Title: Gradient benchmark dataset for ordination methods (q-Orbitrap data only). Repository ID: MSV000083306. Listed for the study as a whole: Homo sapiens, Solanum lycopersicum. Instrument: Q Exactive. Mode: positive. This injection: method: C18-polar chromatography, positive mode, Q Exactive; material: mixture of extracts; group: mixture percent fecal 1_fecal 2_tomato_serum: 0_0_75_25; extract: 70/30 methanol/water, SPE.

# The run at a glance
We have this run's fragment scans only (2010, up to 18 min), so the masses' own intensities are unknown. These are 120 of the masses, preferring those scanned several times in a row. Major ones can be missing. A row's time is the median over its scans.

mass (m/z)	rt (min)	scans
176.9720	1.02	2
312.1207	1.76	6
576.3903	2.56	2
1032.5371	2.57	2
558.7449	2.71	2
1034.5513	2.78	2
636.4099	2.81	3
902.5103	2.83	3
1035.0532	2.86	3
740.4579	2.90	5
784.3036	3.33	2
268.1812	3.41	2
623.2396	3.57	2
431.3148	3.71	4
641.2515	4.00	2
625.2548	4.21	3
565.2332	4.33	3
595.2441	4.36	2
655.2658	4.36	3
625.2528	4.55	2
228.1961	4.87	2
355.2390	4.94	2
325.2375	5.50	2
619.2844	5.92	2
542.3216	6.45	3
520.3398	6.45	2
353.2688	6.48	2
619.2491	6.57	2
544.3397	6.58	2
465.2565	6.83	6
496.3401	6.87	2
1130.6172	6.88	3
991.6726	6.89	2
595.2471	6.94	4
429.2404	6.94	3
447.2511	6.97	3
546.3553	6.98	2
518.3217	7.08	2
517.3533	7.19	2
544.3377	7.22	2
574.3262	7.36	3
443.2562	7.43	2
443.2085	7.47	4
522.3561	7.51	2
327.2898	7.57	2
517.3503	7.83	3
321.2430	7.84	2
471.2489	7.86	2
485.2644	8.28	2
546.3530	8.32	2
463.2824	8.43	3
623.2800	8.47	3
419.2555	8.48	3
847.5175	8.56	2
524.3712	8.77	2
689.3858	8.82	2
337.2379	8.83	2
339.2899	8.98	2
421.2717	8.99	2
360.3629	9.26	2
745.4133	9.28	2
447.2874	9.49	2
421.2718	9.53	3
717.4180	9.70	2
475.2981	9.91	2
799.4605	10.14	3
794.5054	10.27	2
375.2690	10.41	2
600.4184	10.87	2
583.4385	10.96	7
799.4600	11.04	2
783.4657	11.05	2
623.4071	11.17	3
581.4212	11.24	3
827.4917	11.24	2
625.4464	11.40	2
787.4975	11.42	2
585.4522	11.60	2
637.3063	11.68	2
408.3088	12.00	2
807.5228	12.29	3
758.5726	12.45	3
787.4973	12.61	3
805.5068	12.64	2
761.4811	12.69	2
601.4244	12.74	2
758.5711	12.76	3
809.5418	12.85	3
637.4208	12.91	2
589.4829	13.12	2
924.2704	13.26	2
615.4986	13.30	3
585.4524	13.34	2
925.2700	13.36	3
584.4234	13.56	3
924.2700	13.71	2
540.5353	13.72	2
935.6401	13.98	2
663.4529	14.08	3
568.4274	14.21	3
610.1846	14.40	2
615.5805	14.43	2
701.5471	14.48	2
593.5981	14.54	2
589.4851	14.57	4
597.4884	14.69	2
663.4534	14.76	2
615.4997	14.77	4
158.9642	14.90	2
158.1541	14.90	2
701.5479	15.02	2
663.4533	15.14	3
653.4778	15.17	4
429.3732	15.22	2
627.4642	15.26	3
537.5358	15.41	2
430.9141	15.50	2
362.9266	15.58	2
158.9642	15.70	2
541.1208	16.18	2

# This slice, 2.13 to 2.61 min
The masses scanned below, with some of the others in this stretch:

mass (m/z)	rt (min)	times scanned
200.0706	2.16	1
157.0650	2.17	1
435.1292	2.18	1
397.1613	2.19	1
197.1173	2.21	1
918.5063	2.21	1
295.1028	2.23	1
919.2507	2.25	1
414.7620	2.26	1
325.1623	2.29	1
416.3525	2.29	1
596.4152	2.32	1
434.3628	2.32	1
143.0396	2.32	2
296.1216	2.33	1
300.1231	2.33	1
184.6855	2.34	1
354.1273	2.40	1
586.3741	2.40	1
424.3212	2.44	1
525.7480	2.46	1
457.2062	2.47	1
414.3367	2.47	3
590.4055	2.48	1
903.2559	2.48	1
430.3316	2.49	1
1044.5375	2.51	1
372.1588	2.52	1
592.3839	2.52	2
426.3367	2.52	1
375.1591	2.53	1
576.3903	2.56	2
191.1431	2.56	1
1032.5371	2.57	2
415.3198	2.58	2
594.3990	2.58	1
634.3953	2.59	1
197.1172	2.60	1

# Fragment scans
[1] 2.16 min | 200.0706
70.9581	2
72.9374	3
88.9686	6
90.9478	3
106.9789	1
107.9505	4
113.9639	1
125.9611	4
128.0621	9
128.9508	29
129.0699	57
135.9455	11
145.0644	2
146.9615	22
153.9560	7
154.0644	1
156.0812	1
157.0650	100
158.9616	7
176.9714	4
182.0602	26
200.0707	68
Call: Tentative composition C12H10NO2+. This spectrum alone may not be enough to confirm it. Confidence 0.84.
Peaks:
200.0707: C12H10NO2+ (precursor)
182.0602: C12H8NO+
157.0650: C11H9O+
129.0699: C10H9+

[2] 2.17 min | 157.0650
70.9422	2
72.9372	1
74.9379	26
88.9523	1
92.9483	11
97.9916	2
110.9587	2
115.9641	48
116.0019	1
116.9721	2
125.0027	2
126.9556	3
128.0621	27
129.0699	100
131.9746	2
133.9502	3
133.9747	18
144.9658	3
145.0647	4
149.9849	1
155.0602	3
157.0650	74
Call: Tentative composition C11H9O+. Confidence 0.66.
Peaks:
129.0699: C10H9+
128.0621: C10H8+•

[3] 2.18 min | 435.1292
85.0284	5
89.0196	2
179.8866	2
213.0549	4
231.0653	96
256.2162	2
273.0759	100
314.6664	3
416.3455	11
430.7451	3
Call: Ion formula C21H23O10+; adduct and structure open. Confidence 0.97.
Peaks:
273.0759: C15H13O5+
231.0653: C13H11O4+
85.0284: C4H5O2+

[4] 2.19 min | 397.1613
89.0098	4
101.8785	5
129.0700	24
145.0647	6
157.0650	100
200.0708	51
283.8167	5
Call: Low-mass fragments fit 129.0700 C10H9+. Tentative formulas, best first: C18H25N2O8+ 0.39.

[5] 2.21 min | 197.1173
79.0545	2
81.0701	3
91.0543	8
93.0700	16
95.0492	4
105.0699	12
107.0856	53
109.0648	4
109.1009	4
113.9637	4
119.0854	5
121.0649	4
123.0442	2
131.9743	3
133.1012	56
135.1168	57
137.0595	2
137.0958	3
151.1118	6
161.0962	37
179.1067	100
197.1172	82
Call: C11H16O3, seen as [M+H]+. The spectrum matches Loliolide, CC1(C)CC(O)CC2(C)OC(=O)C=C12 (MSI level 2).
Peaks:
197.1172: C11H17O3+ (precursor)
179.1067: C11H15O2+
161.0962: C11H13O+
151.1118: C10H15O+
137.0958: C9H13O+
137.0595: C8H9O2+
135.1168: C10H15+
133.1012: C10H13+
123.0442: C7H7O2+
121.0649: C8H9O+
119.0854: C9H11+
109.1009: C8H13+
109.0648: C7H9O+
107.0856: C8H11+
105.0699: C8H9+
95.0492: C6H7O+
93.0700: C7H9+
91.0543: C7H7+
81.0701: C6H9+
79.0545: C6H7+

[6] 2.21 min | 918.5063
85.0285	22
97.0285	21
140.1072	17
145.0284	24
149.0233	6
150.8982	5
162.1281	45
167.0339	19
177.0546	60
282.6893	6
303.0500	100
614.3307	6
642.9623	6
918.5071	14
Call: Low-mass fragments fit 162.1281 C11H16N+, 140.1072 C8H14NO+, 97.0285 C5H5O2+, 85.0285 C4H5O2+.

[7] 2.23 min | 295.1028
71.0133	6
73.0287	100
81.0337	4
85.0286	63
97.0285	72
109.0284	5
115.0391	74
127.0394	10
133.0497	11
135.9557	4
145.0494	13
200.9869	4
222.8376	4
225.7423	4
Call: Ion formula C11H19O9+; adduct and structure open. Confidence 1.00.
Peaks:
145.0494: C6H9O4+
133.0497: C5H9O4+
127.0394: C6H7O3+
115.0391: C5H7O3+
109.0284: C6H5O2+
97.0285: C5H5O2+
85.0286: C4H5O2+
81.0337: C5H5O+
73.0287: C3H5O2+
71.0133: C3H3O2+

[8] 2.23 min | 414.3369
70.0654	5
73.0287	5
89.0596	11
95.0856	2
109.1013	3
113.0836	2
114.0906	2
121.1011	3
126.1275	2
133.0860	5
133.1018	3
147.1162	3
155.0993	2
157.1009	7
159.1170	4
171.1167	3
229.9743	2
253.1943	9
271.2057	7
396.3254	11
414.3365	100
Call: Tentatively Solasodine, CC1CCC2(NC1)OC1CC3C4CC=C5CC(O)CCC5(C)C4CCC3(C)C1C2C (C27H43NO2, [M+H]+). Confidence 0.67.
Peaks:
414.3365: C27H44NO2+ (precursor)
396.3254: C27H42NO+
271.2057: C19H27O+
253.1943: C19H25+
171.1167: C13H15+
159.1170: C12H15+
157.1009: C12H13+
147.1162: C11H15+
133.1018: C10H13+
126.1275: C8H16N+
114.0906: C6H12NO+
109.1013: C8H13+
95.0856: C7H11+
73.0287: C3H5O2+
70.0654: C4H8N+
Candidates for C27H43NO2 [M+H]+, with the chance of each:
Solasodine, CC1CCC2(NC1)OC1CC3C4CC=C5CC(O)CCC5(C)C4CCC3(C)C1C2C: 67%
CC1=C(CCC(C)CN)OC2CC3C4CC=C5CC(O)CCC5(C)C4CCC3(C)C12: 7%
CC1CCC2(NC1)OC1CC3C4CC=C5CC(O)CCC5(C)C4CCC3C1(C)C2C: 3%
something else: 23%

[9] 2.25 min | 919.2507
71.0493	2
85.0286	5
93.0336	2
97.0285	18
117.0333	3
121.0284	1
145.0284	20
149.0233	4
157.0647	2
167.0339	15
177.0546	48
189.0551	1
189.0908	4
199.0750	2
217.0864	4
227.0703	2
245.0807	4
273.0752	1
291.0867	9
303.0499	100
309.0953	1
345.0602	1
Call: Ion formula C42H47O23+; adduct and structure open. Confidence 1.00.
Peaks:
303.0499: C15H11O7+
291.0867: C15H15O6+
245.0807: C14H13O4+
177.0546: C10H9O3+
167.0339: C8H7O4+
145.0284: C9H5O2+
97.0285: C5H5O2+
85.0286: C4H5O2+

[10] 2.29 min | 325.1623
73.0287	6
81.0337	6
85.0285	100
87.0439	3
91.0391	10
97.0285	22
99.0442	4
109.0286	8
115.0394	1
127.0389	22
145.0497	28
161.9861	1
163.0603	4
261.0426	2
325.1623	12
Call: Low-mass fragments fit 145.0497 C6H9O4+, 127.0389 C6H7O3+, 109.0286 C6H5O2+, 97.0285 C5H5O2+, 91.0391 C3H7O3+, 85.0285 C4H5O2+, 81.0337 C5H5O+, 73.0287 C3H5O2+. Tentative formulas, best first: C15H26NaO6+ 0.45.

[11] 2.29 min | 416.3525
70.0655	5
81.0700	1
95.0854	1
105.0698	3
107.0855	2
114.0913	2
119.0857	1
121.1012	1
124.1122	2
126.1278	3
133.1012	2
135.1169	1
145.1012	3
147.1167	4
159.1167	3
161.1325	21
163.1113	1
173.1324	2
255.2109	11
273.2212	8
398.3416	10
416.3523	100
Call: [M+H]+, C27H45NO2, CC1CCC2(NC1)OC1CC3C4CCC5CC(O)CCC5(C)C4CCC3(C)C1C2C, Tomatidine [level 2].
Peaks:
416.3523: C27H46NO2+ (precursor)
398.3416: C27H44NO+
273.2212: C19H29O+
255.2109: C19H27+
173.1324: C13H17+
163.1113: C11H15O+
161.1325: C12H17+
159.1167: C12H15+
147.1167: C11H15+
145.1012: C11H13+
135.1169: C10H15+
133.1012: C10H13+
126.1278: C8H16N+
124.1122: C8H14N+
119.0857: C9H11+
114.0913: C6H12NO+
107.0855: C8H11+
105.0698: C8H9+
95.0854: C7H11+
81.0700: C6H9+
70.0655: C4H8N+

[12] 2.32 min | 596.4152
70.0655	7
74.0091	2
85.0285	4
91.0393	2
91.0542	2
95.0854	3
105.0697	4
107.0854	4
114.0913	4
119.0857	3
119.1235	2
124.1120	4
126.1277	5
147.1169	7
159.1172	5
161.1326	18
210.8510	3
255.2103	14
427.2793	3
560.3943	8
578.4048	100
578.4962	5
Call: Ion C33H58NO8+, likely [M+H]+ of C33H57NO8; structure open. Confidence 0.87.
Peaks:
578.4048: C33H56NO7+
560.3943: C33H54NO6+
255.2103: C19H27+
161.1326: C12H17+
159.1172: C12H15+
147.1169: C11H15+
126.1277: C8H16N+
114.0913: C6H12NO+
105.0697: C8H9+
70.0655: C4H8N+
Candidates for C33H57NO8 [M+H]+, with the chance of each:
Jurubin, CC(CCC1(O)OC2CC3C4CCC5CC(N)CCC5(C)C4CCC3(C)C2C1C)COC1OC(CO)C(O)C(O)C1O: 14%
CC1CCC2(NC1)OC1CC3C4CCC5CC(OC(O)C(O)C(O)C(O)C(O)CO)CCC5(C)C4CCC3(C)C1C2C (in silico): 9%
something else: 77%

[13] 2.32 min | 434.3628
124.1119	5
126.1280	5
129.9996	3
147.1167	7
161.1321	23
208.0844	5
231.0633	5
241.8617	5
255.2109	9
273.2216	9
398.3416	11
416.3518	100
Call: Ion C27H48NO3+, likely [M+H]+ of C27H47NO3; structure open. Confidence 0.96.
Peaks:
416.3518: C27H46NO2+
398.3416: C27H44NO+
273.2216: C19H29O+
161.1321: C12H17+
147.1167: C11H15+
126.1280: C8H16N+
124.1119: C8H14N+

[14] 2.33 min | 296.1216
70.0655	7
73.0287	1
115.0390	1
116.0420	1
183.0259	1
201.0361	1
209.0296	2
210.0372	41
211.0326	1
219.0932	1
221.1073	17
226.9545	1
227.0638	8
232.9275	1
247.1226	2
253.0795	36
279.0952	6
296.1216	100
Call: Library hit: C1CN(C2=Nc3ccccc3Sc3ccccc32)CCN1; C17H17N3S; [M+H]+. Regioisomers cannot be ruled out by MS2.
Peaks:
296.1216: C17H18N3S+ (precursor)
279.0952: C17H15N2S+
253.0795: C15H13N2S+
247.1226: C17H15N2+
227.0638: C13H11N2S+
221.1073: C15H13N2+
211.0326: C12H7N2S+
210.0372: C13H8NS+
183.0259: C12H7S+
70.0655: C4H8N+

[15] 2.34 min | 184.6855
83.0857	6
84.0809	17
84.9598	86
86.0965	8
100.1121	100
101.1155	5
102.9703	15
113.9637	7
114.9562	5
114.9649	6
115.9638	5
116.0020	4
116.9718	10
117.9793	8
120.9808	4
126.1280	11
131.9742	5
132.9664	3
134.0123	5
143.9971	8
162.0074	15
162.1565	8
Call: Unknown.

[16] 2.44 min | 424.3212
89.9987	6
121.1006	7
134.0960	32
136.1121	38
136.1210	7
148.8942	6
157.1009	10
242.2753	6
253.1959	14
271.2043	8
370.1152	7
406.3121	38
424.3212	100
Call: Ion formula C28H42NO2+; adduct and structure open. Confidence 0.99. Class: Steroids and steroid derivatives.
Peaks:
424.3212: C28H42NO2+ (precursor)
253.1959: C19H25+
157.1009: C12H13+
136.1121: C9H14N+
134.0960: C9H12N+

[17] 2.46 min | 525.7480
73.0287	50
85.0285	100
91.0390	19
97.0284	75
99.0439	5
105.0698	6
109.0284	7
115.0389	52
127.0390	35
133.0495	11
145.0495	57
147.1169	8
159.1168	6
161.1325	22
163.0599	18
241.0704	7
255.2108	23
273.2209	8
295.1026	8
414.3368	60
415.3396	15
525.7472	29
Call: Low-mass fragments fit 161.1325 C12H17+, 159.1168 C12H15+, 147.1169 C11H15+, 145.0495 C6H9O4+, 133.0495 C5H9O4+, 127.0390 C6H7O3+, 115.0389 C5H7O3+, 109.0284 C6H5O2+, 105.0698 C8H9+, 99.0439 C5H7O2+, 97.0284 C5H5O2+, 91.0390 C3H7O3+, 85.0285 C4H5O2+, 73.0287 C3H5O2+.

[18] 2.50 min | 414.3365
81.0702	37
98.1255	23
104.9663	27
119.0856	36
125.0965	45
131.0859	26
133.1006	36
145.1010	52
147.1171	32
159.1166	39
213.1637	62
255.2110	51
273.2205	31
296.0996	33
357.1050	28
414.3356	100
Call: Ion formula C27H44NO2+; adduct and structure open. Confidence 0.91.
Peaks:
414.3356: C27H44NO2+ (precursor)
273.2205: C19H29O+
255.2110: C19H27+
213.1637: C16H21+
159.1166: C12H15+
147.1171: C11H15+
145.1010: C11H13+
133.1006: C10H13+
131.0859: C10H11+
125.0965: C8H13O+
119.0856: C9H11+
81.0702: C6H9+

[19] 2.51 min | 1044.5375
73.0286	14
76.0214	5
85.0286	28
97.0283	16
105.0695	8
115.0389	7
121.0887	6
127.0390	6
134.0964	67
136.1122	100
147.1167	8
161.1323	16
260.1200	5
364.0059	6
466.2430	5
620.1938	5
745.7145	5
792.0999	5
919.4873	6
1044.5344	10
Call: Low-mass fragments fit 161.1323 C12H17+, 147.1167 C11H15+, 136.1122 C9H14N+, 134.0964 C9H12N+, 127.0390 C6H7O3+, 115.0389 C5H7O3+, 105.0695 C8H9+, 97.0283 C5H5O2+, 85.0286 C4H5O2+, 73.0286 C3H5O2+.

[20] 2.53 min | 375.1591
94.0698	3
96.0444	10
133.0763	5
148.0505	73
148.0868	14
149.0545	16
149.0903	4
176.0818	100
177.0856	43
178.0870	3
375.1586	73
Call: Low-mass fragments fit 148.0868 C8H10N3+, 133.0763 C8H9N2+, 96.0444 C5H6NO+.

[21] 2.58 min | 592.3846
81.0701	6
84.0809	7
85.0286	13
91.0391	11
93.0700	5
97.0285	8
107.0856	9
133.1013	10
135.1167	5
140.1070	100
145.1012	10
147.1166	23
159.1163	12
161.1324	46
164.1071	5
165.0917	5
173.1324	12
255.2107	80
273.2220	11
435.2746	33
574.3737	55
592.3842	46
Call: Ion formula C33H54NO8+; adduct and structure open. Confidence 0.99.
Peaks:
592.3842: C33H54NO8+ (precursor)
574.3737: C33H52NO7+
435.2746: C25H39O6+
273.2220: C19H29O+
255.2107: C19H27+
173.1324: C13H17+
165.0917: C10H13O2+
164.1071: C10H14NO+
161.1324: C12H17+
159.1163: C12H15+
147.1166: C11H15+
145.1012: C11H13+
140.1070: C8H14NO+
135.1167: C10H15+
133.1013: C10H13+
107.0856: C8H11+
97.0285: C5H5O2+
93.0700: C7H9+
91.0391: C3H7O3+
85.0286: C4H5O2+
84.0809: C5H10N+
81.0701: C6H9+

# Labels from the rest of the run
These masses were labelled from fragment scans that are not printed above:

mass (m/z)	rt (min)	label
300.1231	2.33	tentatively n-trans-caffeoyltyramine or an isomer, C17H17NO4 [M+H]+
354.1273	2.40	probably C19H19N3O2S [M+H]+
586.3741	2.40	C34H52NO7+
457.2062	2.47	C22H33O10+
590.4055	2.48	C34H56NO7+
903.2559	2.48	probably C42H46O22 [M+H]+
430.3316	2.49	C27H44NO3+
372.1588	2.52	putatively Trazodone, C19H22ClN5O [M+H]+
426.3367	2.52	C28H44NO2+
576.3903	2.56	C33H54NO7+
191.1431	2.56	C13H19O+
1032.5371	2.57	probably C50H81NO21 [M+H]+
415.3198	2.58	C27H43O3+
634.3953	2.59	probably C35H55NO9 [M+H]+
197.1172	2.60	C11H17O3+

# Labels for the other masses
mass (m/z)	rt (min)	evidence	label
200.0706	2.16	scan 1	tentatively C12H10NO2+
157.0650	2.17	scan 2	tentatively C11H9O+
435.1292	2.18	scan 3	C21H23O10+
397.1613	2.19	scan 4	unlabelled
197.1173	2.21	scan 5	putatively Loliolide, C11H16O3 [M+H]+
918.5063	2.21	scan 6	unlabelled
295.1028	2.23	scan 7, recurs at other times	C11H19O9+ (perhaps background, or a peak's tail)
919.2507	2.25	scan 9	C42H47O23+
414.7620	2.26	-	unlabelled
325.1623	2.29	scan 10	unlabelled
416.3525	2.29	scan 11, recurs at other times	putatively Tomatidine, C27H45NO2 [M+H]+ (perhaps background, or a peak's tail)
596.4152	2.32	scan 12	probably C33H57NO8 [M+H]+
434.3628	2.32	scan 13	probably C27H47NO3 [M+H]+
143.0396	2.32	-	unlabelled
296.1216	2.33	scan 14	putatively c1ccc2c(c1)N=C(N1CCNCC1)c1ccccc1S2, C17H17N3S [M+H]+
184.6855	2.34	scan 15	unlabelled
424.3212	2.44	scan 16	C28H42NO2+
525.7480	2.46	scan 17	unlabelled
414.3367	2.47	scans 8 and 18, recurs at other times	tentatively Solasodine, C27H43NO2 [M+H]+ (perhaps background, or a peak's tail)
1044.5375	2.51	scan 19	unlabelled
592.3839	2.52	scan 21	C33H54NO8+
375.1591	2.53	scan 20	unlabelled
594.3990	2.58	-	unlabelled